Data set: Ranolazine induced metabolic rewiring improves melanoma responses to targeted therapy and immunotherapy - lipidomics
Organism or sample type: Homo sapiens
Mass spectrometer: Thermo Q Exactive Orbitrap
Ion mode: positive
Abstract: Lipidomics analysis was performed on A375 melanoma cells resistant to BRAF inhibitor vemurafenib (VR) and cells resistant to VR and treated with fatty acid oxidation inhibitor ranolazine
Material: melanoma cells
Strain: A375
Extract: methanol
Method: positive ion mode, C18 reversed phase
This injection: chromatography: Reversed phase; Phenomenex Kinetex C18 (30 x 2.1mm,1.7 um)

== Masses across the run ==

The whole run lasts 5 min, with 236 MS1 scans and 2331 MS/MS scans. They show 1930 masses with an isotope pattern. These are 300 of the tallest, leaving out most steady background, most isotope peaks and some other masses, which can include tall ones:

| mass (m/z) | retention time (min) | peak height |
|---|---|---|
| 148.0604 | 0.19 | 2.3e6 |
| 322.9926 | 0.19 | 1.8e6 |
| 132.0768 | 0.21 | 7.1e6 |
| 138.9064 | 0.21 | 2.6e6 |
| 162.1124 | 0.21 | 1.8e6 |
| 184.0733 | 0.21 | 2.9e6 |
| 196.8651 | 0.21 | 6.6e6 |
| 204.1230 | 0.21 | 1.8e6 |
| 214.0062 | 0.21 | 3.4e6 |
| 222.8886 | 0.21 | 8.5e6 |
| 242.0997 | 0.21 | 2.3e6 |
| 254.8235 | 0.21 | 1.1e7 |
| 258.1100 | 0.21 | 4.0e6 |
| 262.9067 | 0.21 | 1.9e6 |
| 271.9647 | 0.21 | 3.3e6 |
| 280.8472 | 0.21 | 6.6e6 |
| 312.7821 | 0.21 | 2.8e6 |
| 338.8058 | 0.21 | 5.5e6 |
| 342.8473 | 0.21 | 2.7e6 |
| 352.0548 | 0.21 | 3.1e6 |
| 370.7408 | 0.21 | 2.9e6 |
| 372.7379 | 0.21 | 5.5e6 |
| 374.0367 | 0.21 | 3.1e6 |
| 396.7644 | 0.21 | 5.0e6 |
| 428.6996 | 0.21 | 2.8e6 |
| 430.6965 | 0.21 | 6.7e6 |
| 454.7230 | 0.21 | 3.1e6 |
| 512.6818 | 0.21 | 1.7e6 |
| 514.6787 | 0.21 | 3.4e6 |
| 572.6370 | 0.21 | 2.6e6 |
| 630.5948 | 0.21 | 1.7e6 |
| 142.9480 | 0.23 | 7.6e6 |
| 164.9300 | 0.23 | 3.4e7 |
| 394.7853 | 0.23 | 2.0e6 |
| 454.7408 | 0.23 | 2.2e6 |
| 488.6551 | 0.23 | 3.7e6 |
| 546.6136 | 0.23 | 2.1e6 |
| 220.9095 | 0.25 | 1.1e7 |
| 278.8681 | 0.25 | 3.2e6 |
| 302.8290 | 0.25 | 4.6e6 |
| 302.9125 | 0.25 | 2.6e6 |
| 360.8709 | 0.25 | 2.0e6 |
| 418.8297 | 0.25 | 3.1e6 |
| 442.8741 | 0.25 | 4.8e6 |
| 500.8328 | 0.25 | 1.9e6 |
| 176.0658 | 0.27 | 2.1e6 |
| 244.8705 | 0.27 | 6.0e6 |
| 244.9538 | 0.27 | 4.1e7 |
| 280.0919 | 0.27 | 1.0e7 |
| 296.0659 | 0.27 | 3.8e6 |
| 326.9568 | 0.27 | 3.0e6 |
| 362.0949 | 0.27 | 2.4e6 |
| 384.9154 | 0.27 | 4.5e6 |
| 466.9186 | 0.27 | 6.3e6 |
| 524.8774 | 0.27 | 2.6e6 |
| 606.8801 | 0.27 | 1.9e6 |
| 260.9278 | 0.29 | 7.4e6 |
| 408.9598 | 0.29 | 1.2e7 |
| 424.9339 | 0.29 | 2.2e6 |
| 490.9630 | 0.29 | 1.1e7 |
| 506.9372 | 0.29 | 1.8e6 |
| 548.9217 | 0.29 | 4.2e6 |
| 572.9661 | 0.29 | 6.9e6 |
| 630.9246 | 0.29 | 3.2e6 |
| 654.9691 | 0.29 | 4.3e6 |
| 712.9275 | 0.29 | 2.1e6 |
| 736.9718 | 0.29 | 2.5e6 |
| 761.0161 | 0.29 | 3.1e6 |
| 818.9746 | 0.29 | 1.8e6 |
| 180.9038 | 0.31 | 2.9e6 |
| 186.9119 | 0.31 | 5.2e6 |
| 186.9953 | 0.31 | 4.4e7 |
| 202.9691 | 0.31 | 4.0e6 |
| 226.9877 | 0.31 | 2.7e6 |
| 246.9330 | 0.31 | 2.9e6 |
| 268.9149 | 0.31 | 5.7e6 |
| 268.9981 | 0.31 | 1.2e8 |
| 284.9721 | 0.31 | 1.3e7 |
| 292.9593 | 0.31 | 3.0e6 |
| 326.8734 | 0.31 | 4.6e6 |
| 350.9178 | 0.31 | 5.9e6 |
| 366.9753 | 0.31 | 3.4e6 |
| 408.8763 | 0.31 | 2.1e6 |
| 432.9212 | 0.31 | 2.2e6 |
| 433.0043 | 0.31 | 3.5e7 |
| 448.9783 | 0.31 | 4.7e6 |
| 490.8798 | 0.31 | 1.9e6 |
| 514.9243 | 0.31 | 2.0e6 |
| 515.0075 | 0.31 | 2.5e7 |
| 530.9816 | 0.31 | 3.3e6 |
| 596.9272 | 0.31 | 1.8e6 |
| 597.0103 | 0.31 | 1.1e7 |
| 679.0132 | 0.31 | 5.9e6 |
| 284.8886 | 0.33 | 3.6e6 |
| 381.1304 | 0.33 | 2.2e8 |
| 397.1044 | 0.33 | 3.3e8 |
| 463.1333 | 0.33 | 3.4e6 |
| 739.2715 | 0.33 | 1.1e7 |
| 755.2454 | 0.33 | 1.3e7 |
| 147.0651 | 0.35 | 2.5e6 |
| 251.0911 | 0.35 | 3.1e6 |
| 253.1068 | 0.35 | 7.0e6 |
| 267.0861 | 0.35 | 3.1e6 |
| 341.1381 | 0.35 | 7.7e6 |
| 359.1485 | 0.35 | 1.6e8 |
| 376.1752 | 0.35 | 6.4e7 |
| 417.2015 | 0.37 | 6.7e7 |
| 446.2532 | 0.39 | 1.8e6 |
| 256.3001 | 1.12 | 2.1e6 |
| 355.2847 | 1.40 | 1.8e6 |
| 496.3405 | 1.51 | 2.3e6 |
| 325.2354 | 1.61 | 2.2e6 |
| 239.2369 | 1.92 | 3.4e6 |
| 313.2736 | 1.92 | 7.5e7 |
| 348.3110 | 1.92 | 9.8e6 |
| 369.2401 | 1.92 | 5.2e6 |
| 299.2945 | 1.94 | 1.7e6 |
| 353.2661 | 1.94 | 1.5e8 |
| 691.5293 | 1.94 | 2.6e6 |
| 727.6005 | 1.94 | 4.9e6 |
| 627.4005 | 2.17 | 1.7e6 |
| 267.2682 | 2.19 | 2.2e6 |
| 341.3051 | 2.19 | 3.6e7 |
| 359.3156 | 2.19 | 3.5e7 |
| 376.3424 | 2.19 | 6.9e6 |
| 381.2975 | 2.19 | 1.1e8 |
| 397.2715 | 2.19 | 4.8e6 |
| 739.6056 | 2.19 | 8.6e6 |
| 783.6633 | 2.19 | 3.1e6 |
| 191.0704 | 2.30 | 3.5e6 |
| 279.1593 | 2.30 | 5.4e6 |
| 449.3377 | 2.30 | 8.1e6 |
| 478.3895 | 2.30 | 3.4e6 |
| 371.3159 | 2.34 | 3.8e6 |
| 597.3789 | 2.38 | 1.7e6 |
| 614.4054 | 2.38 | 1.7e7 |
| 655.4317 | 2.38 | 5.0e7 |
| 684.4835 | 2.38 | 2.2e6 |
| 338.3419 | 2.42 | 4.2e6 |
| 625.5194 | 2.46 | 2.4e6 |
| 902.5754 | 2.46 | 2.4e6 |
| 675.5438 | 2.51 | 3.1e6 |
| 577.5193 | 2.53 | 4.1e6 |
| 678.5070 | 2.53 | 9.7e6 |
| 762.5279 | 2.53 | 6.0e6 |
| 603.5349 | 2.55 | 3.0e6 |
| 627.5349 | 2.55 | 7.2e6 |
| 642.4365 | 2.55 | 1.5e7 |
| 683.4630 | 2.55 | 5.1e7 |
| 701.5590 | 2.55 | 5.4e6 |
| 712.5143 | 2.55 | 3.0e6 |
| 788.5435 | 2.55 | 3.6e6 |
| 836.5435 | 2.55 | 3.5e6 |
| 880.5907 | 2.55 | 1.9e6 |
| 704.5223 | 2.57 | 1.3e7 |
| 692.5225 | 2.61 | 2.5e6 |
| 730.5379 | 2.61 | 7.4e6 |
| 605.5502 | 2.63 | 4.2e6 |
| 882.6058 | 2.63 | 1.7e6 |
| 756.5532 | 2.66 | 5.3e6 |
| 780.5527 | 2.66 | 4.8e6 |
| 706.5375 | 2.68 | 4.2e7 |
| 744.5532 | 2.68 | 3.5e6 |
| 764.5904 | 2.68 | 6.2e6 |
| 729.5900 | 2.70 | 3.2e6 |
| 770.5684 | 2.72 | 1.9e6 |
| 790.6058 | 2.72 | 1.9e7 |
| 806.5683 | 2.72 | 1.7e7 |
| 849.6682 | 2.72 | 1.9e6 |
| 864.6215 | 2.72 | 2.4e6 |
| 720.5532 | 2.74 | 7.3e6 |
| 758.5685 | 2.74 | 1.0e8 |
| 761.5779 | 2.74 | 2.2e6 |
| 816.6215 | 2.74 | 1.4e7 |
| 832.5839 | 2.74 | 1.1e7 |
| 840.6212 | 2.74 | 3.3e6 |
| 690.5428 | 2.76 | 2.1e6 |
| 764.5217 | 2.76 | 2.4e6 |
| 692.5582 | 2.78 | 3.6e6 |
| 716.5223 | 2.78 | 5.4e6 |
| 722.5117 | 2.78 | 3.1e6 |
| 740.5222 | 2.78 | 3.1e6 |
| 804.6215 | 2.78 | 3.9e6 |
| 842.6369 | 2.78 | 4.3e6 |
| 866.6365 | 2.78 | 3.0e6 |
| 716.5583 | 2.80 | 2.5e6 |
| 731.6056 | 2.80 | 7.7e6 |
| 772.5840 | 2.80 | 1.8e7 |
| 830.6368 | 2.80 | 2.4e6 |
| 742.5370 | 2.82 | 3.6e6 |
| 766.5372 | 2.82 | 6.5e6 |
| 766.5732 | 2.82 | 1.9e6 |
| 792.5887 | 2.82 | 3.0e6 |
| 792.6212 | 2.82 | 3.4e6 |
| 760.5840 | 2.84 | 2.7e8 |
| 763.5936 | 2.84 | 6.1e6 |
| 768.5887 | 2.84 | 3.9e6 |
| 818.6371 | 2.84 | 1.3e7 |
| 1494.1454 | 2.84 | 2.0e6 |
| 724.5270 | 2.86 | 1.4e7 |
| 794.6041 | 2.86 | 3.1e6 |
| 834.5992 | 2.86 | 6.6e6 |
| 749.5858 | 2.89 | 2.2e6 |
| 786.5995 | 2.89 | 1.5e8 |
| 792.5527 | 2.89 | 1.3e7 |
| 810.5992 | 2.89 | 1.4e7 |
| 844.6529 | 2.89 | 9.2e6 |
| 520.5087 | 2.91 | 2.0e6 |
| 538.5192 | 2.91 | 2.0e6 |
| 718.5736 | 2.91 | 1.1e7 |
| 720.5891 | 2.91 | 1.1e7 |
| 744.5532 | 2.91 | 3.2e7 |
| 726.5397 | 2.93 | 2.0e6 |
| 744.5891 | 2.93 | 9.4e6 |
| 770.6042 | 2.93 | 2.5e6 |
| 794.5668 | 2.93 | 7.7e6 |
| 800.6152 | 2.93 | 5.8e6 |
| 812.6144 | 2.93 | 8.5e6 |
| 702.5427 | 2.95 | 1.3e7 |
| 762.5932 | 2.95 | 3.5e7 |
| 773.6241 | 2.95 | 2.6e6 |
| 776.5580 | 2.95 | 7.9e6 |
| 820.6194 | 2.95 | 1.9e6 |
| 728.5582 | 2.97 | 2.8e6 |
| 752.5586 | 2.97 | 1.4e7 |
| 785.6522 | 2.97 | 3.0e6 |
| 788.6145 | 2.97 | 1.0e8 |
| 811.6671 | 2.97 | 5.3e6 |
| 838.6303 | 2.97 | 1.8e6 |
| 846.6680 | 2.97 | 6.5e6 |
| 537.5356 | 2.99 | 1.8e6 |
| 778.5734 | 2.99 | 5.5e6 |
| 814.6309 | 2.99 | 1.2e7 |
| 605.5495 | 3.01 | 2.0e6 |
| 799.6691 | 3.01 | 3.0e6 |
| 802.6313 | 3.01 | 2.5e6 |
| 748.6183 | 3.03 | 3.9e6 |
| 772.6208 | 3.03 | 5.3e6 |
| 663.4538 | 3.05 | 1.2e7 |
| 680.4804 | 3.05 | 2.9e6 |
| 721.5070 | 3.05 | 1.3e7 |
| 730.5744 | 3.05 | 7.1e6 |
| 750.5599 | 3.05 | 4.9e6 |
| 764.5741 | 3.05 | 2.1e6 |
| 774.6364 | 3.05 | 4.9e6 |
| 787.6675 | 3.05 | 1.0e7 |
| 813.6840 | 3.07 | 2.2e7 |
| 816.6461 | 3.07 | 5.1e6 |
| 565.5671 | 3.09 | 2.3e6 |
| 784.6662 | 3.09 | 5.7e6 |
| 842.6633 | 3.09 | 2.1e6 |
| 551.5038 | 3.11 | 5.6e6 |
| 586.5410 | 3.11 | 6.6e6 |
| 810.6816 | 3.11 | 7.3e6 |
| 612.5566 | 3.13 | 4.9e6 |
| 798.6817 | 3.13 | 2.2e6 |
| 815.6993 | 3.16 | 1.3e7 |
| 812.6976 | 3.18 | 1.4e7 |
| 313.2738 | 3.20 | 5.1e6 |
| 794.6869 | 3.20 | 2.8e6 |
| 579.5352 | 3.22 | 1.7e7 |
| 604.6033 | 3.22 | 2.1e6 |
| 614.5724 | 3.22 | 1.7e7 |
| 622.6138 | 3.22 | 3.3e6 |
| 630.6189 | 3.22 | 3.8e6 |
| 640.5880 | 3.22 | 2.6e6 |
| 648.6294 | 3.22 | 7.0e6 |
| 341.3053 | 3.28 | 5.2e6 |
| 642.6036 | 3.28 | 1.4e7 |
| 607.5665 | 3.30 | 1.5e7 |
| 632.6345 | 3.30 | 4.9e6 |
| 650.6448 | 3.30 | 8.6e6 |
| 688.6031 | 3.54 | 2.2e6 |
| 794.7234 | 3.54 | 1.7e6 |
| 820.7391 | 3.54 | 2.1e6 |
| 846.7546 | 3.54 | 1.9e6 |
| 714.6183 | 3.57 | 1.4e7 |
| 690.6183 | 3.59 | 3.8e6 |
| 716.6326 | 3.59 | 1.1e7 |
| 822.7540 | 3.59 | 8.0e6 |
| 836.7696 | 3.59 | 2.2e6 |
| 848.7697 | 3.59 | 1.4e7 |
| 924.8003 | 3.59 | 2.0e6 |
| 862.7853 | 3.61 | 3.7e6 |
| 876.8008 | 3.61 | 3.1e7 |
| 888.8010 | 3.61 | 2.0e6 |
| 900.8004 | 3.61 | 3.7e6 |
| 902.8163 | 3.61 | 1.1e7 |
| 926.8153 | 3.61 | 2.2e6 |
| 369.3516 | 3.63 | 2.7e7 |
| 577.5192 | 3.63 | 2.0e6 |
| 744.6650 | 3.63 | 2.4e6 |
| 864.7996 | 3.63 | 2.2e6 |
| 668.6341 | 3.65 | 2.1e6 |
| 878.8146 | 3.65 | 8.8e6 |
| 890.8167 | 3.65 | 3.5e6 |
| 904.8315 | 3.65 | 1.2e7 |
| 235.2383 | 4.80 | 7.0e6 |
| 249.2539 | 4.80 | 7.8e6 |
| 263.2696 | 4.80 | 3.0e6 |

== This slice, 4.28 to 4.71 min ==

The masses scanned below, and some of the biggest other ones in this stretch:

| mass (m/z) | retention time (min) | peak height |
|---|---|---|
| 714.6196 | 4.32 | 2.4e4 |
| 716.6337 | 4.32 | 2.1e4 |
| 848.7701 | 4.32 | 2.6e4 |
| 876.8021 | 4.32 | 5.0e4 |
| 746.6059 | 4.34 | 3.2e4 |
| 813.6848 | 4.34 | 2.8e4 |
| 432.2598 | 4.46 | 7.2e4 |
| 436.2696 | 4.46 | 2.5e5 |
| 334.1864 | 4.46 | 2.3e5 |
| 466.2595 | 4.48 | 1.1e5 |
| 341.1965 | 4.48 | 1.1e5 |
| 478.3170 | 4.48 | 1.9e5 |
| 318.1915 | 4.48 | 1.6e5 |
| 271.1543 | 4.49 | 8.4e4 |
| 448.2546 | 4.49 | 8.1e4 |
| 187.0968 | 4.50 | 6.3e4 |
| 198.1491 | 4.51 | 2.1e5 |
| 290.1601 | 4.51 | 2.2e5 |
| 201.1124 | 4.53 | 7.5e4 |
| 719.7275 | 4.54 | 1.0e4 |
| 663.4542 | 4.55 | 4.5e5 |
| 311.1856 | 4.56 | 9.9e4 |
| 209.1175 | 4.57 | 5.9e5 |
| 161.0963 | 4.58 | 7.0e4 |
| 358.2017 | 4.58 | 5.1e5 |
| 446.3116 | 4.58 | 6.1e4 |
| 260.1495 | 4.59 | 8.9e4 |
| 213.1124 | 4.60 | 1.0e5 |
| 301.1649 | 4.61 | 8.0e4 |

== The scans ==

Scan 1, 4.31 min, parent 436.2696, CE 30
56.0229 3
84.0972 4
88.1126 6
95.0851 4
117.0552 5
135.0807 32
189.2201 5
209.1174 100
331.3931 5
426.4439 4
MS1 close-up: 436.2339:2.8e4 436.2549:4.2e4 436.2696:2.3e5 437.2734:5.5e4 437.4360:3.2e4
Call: [M+NH4]+ of C24H34O6, probably CC(C)OCC(O)COc1ccc(C(C)(C)c2ccc(OCC(O)CO)cc2)cc1. Likely class: Benzene and substituted derivatives.
Chance of each structure for C24H34O6 [M+NH4]+: CC(C)OCC(O)COc1ccc(C(C)(C)c2ccc(OCC(O)CO)cc2)cc1 0.77 | other 0.23
Peaks: 209.1174 C12H17O3+ | 135.0807 C9H11O+ | 117.0552 C5H9O3+ | 95.0851 C7H11+

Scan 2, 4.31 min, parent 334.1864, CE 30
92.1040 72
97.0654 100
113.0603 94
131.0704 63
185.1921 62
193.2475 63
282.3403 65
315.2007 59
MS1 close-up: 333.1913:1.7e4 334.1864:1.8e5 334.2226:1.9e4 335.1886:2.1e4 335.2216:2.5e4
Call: The ion is C15H28NO7+. This scan alone may not settle the call. Much of the strong signal is not assigned to this ion.

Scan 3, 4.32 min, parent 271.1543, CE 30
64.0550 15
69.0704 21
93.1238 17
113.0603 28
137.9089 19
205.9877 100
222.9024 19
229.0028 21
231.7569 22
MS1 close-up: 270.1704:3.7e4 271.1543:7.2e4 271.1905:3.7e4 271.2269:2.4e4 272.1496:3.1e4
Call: Ion formula probably C14H23O5+. Another ion of the same compound would help confirm this. Much of the strong signal is not assigned to this ion. The spectrum may be mixed.

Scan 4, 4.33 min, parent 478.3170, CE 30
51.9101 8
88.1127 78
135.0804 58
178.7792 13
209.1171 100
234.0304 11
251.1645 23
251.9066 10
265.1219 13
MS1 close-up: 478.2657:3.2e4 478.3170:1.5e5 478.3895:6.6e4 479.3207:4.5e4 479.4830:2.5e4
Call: Ion formula probably C27H44NO6+. This spectrum alone may not be enough to confirm it. The spectrum may be mixed.
Peaks: 251.1645 C15H23O3+ | 135.0804 C9H11O+

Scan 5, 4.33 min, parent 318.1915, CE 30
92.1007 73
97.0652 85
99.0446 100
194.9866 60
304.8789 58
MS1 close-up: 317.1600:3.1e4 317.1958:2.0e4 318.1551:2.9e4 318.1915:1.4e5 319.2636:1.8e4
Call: Ion formula probably C15H28NO6+. This scan alone may not settle the call. Much of the strong signal is not assigned to this ion.

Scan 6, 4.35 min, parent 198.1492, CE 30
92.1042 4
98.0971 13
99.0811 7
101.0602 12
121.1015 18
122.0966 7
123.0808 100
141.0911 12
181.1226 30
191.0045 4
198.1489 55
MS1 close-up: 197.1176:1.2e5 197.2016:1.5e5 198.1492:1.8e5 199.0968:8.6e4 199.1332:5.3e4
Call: The ion is C11H20NO2+.
Peaks: 198.1489 C11H20NO2+ precursor | 181.1226 C11H17O2+ | 141.0911 C8H13O2+ | 123.0808 C8H11O+ | 122.0966 C8H12N+ | 121.1015 C9H13+ | 101.0602 C5H9O2+ | 99.0811 C6H11O+ | 98.0971 C6H12N+

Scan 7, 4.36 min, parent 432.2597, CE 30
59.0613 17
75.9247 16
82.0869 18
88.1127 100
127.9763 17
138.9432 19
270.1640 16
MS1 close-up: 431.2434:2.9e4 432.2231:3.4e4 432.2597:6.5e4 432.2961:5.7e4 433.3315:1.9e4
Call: Fragments with one fitting formula: 88.1127 C5H14N+, 59.0613 C2H7N2+. Formula: undetermined. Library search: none. The spectrum may be mixed.

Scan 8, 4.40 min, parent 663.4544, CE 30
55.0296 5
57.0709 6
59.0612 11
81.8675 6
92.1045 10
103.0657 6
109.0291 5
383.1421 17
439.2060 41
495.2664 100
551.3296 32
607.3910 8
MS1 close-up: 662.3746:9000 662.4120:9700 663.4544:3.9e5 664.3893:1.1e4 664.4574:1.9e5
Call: Formula C42H63O4P, ion [M+H]+. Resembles Tris(2,4-di-tert-butylphenyl)phosphate (CC(C)(C)c1ccc(OP(=O)(Oc2ccc(C(C)(C)C)cc2C(C)(C)C)Oc2ccc(C(C)(C)C)cc2C(C)(C)C)c(C(C)(C)C)c1) but not peak for peak; possibly an isomer.
Peaks: 551.3296 C34H48O4P+ | 495.2664 C30H40O4P+ | 439.2060 C26H32O4P+ | 383.1421 C22H24O4P+

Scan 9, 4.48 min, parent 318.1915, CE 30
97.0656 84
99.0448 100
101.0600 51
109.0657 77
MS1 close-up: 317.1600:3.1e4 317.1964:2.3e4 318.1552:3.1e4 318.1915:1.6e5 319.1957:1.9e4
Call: Ion formula probably C15H28NO6+. This scan alone may not settle the call.
Peaks: 109.0657 C7H9O+ | 101.0600 C5H9O2+ | 99.0448 C5H7O2+ | 97.0656 C6H9O+

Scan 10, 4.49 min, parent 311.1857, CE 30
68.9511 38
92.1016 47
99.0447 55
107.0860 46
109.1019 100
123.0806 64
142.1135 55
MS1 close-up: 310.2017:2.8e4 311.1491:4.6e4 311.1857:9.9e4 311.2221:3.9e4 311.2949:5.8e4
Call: Ion formula probably C17H27O5+. This scan alone may not settle the call. The spectrum may be mixed.
Peaks: 123.0806 C8H11O+ | 109.1019 C8H13+ | 107.0860 C8H11+ | 99.0447 C5H7O2+

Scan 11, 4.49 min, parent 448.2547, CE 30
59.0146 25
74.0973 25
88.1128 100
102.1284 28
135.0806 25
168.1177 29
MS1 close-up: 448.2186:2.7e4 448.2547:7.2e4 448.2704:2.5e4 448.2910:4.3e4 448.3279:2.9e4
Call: Fragments with one fitting formula: 102.1284 C6H16N+, 88.1128 C5H14N+, 74.0973 C4H12N+. Tentative formulas, best first: C21H38NO9+ 0.69. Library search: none. The spectrum may be mixed.

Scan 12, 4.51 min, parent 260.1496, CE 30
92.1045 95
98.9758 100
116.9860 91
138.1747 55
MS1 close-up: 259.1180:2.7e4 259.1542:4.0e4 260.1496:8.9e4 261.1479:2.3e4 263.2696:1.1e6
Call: Ion formula probably C12H22NO5+. This scan alone may not settle the call. Much of the strong signal is not assigned to this ion.

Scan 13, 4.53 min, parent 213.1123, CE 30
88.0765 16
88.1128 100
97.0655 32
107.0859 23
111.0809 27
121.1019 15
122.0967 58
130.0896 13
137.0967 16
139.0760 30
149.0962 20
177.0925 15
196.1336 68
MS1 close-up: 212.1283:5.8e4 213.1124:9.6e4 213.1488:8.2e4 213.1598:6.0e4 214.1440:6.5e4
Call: Ion formula probably C11H17O4+. This spectrum alone may not be enough to confirm it. Much of the strong signal is not assigned to this ion. The spectrum may be mixed.

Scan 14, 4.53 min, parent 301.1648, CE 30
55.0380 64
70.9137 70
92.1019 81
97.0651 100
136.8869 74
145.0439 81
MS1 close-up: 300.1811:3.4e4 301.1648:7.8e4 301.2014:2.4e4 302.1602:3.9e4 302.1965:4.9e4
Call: Ion formula probably C15H25O6+. Another ion of the same compound would help confirm this. Much of the strong signal is not assigned to this ion.

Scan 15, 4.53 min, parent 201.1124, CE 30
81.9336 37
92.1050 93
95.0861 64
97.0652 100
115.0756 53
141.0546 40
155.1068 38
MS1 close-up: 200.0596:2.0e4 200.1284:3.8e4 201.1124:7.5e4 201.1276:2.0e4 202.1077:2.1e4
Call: Ion formula probably C10H17O4+. The spectrum may be mixed.
Peaks: 155.1068 C9H15O2+ | 141.0546 C7H9O3+ | 115.0756 C6H11O2+ | 97.0652 C6H9O+ | 95.0861 C7H11+

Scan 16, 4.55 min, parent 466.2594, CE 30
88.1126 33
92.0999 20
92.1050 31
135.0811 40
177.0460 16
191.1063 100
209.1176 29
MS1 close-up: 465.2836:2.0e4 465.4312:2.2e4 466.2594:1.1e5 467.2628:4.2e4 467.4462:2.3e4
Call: The ion is C28H36NO5+. This scan alone may not settle the call.

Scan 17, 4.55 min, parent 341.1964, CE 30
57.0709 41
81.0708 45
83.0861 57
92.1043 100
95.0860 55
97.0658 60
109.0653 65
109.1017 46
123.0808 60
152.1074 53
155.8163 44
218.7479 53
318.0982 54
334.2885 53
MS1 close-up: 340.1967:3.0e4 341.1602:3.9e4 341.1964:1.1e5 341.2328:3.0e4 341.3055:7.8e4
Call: Ion formula probably C18H29O6+. This spectrum alone may not be enough to confirm it. The spectrum may be mixed.
Peaks: 123.0808 C8H11O+ | 109.1017 C8H13+ | 109.0653 C7H9O+ | 97.0658 C6H9O+ | 95.0860 C7H11+ | 83.0861 C6H11+ | 81.0708 C6H9+ | 57.0709 C4H9+

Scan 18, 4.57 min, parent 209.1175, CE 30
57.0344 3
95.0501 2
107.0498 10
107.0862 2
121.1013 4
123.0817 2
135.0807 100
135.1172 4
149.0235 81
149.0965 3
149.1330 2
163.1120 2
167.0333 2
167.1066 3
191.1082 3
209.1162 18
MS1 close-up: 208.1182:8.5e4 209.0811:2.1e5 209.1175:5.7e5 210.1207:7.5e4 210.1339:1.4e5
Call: The ion is C12H17O3+. Possibly formed in the source.
Peaks: 209.1162 C12H17O3+ precursor | 135.0807 C9H11O+ | 121.1013 C9H13+ | 107.0498 C7H7O+

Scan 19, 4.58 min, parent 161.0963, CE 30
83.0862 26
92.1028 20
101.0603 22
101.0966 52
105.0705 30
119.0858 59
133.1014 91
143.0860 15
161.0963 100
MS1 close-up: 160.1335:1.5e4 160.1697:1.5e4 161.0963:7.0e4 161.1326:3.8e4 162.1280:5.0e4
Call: The ion is C11H13O+.
Peaks: 161.0963 C11H13O+ precursor | 143.0860 C11H11+ | 133.1014 C10H13+ | 119.0858 C9H11+ | 105.0705 C8H9+

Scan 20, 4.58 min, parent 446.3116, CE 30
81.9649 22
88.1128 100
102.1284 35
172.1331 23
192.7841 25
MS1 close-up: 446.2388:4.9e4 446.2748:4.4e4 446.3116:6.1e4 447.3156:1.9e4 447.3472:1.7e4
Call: Fragments with one fitting formula: 102.1284 C6H16N+, 88.1128 C5H14N+. Formula: undetermined. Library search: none. The spectrum may be mixed.

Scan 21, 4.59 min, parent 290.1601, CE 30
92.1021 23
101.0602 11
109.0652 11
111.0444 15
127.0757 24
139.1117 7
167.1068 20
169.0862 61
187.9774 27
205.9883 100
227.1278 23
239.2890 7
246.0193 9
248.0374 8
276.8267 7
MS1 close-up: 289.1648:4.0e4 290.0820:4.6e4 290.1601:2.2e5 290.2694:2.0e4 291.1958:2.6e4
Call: Ion formula probably C13H24NO6+. This spectrum alone may not be enough to confirm it.

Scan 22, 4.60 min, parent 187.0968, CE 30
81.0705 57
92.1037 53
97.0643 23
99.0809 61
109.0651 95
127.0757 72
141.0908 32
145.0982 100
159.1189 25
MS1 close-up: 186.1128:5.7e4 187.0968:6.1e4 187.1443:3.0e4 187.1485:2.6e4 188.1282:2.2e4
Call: Ion formula probably C9H15O4+. The spectrum may be mixed.
Peaks: 141.0908 C8H13O2+ | 127.0757 C7H11O2+ | 109.0651 C7H9O+ | 99.0809 C6H11O+ | 81.0705 C6H9+

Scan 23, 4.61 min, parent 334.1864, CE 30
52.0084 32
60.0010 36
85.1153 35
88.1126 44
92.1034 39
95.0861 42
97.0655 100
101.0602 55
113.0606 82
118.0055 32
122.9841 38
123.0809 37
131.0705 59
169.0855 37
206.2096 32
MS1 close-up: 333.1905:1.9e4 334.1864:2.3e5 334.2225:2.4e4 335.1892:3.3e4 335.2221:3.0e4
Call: Ion formula probably C15H28NO7+. This scan alone may not settle the call.
Peaks: 131.0705 C6H11O3+ | 123.0809 C8H11O+ | 113.0606 C6H9O2+ | 101.0602 C5H9O2+ | 97.0655 C6H9O+ | 95.0861 C7H11+

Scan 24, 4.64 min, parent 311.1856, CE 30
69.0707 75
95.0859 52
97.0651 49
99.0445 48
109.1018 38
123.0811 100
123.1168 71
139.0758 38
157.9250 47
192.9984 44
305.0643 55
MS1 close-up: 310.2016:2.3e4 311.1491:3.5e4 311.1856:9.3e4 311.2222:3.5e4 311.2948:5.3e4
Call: Ion formula probably C17H27O5+. This spectrum alone may not be enough to confirm it. The spectrum may be mixed.
Peaks: 139.0758 C8H11O2+ | 123.1168 C9H15+ | 123.0811 C8H11O+ | 109.1018 C8H13+ | 99.0445 C5H7O2+ | 97.0651 C6H9O+ | 95.0859 C7H11+ | 69.0707 C5H9+

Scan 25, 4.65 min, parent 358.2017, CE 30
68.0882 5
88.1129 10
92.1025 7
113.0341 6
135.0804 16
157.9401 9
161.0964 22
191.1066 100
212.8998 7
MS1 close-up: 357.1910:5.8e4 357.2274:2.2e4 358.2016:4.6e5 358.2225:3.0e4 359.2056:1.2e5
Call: The ion is C21H28NO4+. This scan alone may not settle the call.

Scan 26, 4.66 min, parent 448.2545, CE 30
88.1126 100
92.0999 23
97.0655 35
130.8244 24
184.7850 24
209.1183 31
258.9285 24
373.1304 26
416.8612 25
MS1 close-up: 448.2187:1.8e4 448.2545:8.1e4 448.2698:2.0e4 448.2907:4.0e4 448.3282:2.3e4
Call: Fragments with one fitting formula: 97.0655 C6H9O+, 88.1126 C5H14N+. Tentative formulas, best first: C21H38NO9+ 0.32. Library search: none. The spectrum may be mixed.

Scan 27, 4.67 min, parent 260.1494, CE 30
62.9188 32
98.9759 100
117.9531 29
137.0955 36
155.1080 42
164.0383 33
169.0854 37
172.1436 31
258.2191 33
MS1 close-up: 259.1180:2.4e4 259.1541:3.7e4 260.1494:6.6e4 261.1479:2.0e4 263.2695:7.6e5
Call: Ion formula probably C12H22NO5+. Much of the strong signal is not assigned to this ion.

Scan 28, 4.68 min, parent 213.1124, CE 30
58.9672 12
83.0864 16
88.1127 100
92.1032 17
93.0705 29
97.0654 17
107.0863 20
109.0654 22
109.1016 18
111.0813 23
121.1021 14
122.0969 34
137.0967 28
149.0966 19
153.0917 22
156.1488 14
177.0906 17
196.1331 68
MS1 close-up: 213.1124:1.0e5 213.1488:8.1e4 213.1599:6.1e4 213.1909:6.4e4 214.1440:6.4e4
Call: Ion formula probably C11H17O4+. This spectrum alone may not be enough to confirm it. The spectrum may be mixed.

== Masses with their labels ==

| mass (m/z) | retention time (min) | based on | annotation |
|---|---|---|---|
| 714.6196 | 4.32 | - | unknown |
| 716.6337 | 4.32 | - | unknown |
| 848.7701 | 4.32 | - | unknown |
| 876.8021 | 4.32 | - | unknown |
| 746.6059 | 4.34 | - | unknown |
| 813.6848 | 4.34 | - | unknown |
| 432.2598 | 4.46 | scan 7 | unknown |
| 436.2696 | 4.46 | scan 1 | likely CC(C)OCC(O)COc1ccc(C(C)(C)c2ccc(OCC(O)CO)cc2)cc1, C24H34O6 [M+NH4]+, usually a lab contaminant |
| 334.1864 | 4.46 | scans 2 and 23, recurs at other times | probably C15H28NO7+ (the spectrum may be mixed) (perhaps background, or a peak's tail) |
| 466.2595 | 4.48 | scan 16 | probably C28H36NO5+ |
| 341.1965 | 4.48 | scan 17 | tentatively C18H29O6+ (the spectrum may be mixed) |
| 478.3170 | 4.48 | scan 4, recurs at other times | tentatively C27H44NO6+ (the spectrum may be mixed) (perhaps background, or a peak's tail) |
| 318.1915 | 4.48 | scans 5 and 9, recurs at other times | tentatively C15H28NO6+ (the spectrum may be mixed) (perhaps background, or a peak's tail) |
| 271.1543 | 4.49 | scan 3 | tentatively C14H23O5+ (the spectrum may be mixed) |
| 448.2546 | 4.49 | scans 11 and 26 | unknown |
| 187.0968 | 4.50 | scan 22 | tentatively C9H15O4+ (the spectrum may be mixed) |
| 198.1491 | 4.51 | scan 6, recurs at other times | C11H20NO2+ (perhaps background, or a peak's tail) |
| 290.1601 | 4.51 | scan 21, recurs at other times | tentatively C13H24NO6+ (perhaps background, or a peak's tail) |
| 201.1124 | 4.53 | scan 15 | tentatively C10H17O4+ (the spectrum may be mixed) |
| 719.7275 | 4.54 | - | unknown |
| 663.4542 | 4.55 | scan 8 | tentatively Tris(2,4-di-tert-butylphenyl)phosphate or an isomer, C42H63O4P [M+H]+, usually a lab contaminant |
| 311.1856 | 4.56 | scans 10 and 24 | tentatively C17H27O5+ (the spectrum may be mixed) |
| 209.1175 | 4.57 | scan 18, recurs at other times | C12H17O3+ (perhaps background, or a peak's tail) |
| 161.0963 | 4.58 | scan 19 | C11H13O+ |
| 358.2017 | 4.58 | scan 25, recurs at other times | probably C21H28NO4+ (perhaps background, or a peak's tail) |
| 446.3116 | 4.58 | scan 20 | unknown |
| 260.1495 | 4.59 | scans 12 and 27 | tentatively C12H22NO5+ (the spectrum may be mixed) |
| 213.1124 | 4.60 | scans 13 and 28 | tentatively C11H17O4+ (the spectrum may be mixed) |
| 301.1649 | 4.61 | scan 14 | tentatively C15H25O6+ (the spectrum may be mixed) |